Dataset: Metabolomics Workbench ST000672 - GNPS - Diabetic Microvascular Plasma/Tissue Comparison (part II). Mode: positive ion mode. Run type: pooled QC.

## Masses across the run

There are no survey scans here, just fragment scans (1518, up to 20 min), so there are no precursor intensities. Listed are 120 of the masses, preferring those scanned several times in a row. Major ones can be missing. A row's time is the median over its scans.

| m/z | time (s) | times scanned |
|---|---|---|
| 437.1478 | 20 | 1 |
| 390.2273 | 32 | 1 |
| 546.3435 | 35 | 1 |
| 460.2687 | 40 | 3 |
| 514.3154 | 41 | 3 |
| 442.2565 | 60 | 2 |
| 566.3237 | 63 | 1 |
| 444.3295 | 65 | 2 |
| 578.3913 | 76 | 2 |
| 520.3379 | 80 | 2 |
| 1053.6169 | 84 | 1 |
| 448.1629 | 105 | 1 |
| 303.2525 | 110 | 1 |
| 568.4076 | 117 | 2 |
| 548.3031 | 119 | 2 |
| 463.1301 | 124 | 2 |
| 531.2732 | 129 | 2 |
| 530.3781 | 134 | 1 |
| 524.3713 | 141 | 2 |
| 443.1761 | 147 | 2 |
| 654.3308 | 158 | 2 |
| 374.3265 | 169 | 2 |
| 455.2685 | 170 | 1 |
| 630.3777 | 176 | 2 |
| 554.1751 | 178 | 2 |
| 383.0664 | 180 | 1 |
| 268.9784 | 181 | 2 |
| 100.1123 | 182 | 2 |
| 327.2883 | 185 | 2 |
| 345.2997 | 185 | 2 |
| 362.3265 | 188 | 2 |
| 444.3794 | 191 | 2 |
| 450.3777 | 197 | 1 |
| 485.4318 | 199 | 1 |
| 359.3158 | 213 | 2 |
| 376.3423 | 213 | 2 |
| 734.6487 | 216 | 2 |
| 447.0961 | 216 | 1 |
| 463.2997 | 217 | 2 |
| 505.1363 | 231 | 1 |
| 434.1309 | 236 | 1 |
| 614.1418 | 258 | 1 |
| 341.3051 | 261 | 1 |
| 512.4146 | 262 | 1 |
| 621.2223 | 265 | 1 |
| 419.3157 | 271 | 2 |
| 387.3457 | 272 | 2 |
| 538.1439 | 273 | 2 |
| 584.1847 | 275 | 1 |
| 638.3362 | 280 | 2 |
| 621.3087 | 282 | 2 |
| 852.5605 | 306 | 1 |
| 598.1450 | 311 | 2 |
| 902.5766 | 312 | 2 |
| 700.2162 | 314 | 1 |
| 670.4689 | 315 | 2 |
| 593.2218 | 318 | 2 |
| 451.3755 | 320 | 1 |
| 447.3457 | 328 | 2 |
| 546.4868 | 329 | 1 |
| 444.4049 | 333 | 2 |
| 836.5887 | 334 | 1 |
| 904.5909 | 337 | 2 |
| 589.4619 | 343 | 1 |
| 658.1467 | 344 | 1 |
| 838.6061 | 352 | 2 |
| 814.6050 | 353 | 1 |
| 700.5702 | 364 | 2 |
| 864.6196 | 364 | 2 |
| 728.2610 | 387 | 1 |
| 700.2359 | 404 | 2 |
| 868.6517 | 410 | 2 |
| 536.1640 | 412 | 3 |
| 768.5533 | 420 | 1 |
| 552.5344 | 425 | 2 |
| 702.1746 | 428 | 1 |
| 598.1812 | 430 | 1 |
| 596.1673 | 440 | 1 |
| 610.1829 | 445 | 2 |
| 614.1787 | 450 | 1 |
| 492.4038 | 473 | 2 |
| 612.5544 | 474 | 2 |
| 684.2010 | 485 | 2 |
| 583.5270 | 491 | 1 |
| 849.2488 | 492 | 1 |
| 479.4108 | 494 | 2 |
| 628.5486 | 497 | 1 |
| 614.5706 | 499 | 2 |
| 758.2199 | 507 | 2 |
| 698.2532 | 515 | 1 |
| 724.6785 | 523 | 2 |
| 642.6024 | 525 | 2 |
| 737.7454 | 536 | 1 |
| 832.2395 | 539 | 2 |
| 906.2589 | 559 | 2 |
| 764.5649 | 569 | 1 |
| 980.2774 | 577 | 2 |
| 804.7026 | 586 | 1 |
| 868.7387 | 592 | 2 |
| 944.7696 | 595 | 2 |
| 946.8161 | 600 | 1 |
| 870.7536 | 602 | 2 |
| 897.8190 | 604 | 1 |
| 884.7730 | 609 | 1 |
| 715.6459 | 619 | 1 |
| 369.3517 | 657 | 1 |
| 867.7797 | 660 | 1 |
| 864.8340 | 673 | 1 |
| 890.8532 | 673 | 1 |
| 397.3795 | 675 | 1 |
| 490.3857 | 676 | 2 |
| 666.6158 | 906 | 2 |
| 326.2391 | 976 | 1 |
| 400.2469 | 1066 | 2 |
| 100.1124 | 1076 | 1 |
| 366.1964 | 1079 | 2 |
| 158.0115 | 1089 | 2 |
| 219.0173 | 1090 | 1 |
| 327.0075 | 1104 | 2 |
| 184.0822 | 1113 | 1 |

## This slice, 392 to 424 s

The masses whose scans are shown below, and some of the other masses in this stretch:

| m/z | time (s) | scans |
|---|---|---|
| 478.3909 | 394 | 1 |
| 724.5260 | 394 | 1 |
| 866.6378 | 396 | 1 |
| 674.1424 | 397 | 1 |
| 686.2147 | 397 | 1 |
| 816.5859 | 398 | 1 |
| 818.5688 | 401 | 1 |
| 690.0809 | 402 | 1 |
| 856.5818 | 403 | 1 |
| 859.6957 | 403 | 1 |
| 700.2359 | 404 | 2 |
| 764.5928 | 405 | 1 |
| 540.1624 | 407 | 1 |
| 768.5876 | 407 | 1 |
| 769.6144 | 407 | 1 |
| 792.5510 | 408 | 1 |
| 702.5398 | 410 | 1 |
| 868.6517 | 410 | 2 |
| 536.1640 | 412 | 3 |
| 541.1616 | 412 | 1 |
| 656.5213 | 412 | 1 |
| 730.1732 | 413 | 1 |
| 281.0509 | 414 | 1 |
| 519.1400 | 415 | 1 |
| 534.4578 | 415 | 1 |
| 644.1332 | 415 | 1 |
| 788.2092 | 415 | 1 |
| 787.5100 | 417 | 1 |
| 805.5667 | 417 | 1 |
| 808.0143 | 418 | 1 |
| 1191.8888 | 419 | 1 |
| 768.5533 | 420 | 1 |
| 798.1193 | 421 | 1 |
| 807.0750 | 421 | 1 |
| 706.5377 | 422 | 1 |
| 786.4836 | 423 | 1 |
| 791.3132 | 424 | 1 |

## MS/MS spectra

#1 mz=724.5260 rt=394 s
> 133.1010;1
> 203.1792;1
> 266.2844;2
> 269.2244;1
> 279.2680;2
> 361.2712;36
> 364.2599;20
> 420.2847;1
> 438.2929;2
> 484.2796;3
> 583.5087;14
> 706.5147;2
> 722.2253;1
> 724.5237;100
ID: Ion formula C41H75NO7P+; adduct and structure open.

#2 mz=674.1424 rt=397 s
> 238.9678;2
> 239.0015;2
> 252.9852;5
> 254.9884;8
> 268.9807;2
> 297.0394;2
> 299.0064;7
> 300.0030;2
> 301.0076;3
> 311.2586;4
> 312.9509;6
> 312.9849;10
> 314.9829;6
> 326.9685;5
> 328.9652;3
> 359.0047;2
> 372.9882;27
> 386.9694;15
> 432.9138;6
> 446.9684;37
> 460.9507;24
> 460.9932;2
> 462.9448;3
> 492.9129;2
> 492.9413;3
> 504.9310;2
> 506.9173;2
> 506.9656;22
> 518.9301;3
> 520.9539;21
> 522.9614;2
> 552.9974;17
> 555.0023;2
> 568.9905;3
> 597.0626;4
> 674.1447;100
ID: Reads as inorganic or metal-containing ion.

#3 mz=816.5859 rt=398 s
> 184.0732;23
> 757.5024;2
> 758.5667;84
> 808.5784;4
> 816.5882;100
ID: Likely the lipid PC O-40:8 (C48H82NO7P, [M+H]+).
Fragment ions:
  184.0732 C5H15NO4P+
  758.5667 C46H79O6P+•
  816.5882 C48H83NO7P+ (precursor)

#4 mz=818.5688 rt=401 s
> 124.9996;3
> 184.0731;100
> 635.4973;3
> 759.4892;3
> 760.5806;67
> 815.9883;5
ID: Best ion formula, uncertain: C45H82NNaO8P+. This ion alone may not settle the call.

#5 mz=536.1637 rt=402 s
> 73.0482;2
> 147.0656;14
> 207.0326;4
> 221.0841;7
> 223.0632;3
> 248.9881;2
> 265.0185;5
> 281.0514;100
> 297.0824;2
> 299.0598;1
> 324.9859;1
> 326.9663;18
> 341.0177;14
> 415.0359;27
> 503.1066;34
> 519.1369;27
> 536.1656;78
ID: Reads as siloxane background ion.

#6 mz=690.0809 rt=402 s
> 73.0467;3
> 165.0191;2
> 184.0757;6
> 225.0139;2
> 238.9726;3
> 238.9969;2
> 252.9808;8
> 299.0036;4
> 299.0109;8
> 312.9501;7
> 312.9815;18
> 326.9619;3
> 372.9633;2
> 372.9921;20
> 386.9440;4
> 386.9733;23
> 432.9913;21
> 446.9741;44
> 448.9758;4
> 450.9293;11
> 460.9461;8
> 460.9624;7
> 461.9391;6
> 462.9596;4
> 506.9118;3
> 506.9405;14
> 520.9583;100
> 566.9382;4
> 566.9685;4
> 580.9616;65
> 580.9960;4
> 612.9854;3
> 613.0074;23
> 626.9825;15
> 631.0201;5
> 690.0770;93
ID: Reads as inorganic or metal-containing ion. This scan alone may not settle the call.

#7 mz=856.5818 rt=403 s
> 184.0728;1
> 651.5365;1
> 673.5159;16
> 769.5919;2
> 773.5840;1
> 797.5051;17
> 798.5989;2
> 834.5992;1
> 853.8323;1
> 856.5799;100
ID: Ion C48H84NNaO8P+, likely [M+Na]+ of C48H84NO8P; structure open. Likely class: Glycerophospholipids.
Fragment ions:
  797.5051 C45H75NaO8P+ loss of C3H9N
  856.5799 C48H84NNaO8P+ (precursor)

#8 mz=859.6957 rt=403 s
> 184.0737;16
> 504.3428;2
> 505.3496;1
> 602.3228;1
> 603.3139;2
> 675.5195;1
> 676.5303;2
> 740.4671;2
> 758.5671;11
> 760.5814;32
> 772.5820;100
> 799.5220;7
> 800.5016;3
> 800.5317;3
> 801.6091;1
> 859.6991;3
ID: Likely the lipid PC 40:2 (C48H92NO8P, [M+NH4]+).
Fragment ions:
  184.0737 C5H15NO4P+
  758.5671 C42H81NO8P+
  760.5814 C42H83NO8P+ loss of C6H13N
  772.5820 C43H83NO8P+ loss of C5H13N
  859.6991 C48H96N2O8P+ (precursor)

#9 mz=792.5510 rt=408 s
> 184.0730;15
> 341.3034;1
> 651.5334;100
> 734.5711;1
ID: Ion formula C45H79NO8P+; adduct and structure open.

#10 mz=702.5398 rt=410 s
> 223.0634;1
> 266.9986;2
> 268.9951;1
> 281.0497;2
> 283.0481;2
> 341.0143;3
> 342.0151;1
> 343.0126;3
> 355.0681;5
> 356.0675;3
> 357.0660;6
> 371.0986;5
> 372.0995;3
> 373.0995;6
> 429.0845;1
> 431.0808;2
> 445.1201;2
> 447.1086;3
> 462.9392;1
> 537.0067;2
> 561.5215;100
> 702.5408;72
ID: Best ion formula, uncertain: C39H77NO7P+. This scan alone may not settle the call.
Fragment ions:
  561.5215 C37H69O3+
  702.5408 C39H77NO7P+ (precursor)

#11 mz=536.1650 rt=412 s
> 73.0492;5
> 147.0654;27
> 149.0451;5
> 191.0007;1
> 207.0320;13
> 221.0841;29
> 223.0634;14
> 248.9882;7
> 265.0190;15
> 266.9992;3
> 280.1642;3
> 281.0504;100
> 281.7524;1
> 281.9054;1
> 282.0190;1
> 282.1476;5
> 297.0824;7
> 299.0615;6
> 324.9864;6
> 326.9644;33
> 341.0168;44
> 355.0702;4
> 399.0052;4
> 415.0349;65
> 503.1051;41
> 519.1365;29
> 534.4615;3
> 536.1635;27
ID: Reads as siloxane background ion.

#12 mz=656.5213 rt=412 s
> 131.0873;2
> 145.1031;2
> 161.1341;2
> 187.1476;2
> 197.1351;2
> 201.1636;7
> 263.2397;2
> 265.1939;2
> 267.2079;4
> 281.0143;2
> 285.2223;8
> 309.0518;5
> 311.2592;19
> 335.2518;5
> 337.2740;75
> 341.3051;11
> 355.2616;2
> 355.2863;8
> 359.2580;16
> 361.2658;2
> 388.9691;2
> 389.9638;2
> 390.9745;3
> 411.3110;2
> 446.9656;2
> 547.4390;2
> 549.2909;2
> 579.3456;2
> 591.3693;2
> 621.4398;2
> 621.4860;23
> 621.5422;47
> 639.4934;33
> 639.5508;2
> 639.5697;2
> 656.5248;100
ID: Lipid: DG 18:2_20:5 (C41H66O5, [M+NH4]+).
Fragment ions:
  201.1636 C15H21+
  285.2223 C20H29O+
  311.2592 C19H35O3+
  337.2740 C21H37O3+
  341.3051 C21H41O3+
  355.2863 C21H39O4+
  359.2580 C23H35O3+
  621.4860 C41H65O4+ loss of H2O + NH3
  656.5248 C41H70NO5+ (precursor)

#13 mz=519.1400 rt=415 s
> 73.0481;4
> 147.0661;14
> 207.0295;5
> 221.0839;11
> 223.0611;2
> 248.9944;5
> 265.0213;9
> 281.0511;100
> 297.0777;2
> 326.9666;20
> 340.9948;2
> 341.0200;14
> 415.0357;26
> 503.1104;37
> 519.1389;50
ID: Reads as siloxane background ion.

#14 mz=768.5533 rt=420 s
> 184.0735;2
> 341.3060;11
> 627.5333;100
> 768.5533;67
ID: Ion formula C43H79NO8P+; adduct and structure open. Likely class: Glycerophospholipids.
Fragment ions:
  341.3060 C21H41O3+
  627.5333 C41H71O4+
  768.5533 C43H79NO8P+ (precursor)

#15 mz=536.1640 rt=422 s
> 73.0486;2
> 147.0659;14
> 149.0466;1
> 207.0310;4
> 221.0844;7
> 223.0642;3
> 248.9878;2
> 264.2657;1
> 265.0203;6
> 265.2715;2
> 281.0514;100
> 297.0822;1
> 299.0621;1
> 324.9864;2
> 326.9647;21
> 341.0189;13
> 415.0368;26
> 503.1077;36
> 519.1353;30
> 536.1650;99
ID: Reads as siloxane background ion.

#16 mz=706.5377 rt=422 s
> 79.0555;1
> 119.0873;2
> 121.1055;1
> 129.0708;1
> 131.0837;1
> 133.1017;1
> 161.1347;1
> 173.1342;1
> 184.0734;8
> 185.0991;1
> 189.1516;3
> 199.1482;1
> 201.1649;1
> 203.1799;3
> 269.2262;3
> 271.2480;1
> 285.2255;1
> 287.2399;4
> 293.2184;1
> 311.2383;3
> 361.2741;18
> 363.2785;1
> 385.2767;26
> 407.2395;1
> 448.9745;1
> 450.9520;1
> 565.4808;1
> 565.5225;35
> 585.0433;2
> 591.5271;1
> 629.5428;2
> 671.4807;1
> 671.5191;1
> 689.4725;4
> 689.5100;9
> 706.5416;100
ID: Ion formula C45H72NO5+; adduct and structure open. Likely class: Glycerolipids. This scan alone may not settle the call.
Fragment ions:
  199.1482 C15H19+
  203.1799 C15H23+
  269.2262 C20H29+
  311.2383 C22H31O+
  361.2741 C23H37O3+
  706.5416 C45H72NO5+ (precursor)

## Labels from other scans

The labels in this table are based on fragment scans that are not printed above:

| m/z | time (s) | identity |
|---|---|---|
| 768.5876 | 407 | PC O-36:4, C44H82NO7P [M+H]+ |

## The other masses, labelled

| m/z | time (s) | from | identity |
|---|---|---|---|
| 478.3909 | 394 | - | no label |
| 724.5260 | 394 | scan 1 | probably C41H75NO7P+ |
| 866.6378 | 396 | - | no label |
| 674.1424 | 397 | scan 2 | probably an inorganic or metal-containing ion |
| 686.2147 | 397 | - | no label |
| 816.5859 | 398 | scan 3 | likely PC O-40:8, C48H82NO7P [M+H]+ |
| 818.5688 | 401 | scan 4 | tentatively C45H82NNaO8P+ |
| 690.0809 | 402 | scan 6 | probably an inorganic or metal-containing ion |
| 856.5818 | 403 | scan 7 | probably C48H84NO8P [M+Na]+ |
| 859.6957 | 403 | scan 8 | likely PC 40:2, C48H92NO8P [M+NH4]+ |
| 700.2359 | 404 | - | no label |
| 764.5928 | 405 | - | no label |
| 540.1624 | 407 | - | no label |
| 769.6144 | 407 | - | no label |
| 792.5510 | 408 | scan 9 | probably C45H79NO8P+ |
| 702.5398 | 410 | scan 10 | tentatively C39H77NO7P+ |
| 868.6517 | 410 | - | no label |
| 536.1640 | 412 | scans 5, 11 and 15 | probably a siloxane background ion |
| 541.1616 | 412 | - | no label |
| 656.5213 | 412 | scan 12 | DG 18:2_20:5, C41H66O5 [M+NH4]+ |
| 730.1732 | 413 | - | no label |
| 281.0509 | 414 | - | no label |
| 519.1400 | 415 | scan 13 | probably a siloxane background ion |
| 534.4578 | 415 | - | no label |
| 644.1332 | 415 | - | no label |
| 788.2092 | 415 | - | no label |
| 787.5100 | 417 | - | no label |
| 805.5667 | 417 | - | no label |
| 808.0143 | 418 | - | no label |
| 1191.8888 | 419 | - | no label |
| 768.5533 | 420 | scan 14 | C43H79NO8P+ |
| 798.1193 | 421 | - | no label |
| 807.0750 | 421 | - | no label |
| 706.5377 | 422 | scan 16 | probably C45H72NO5+ |
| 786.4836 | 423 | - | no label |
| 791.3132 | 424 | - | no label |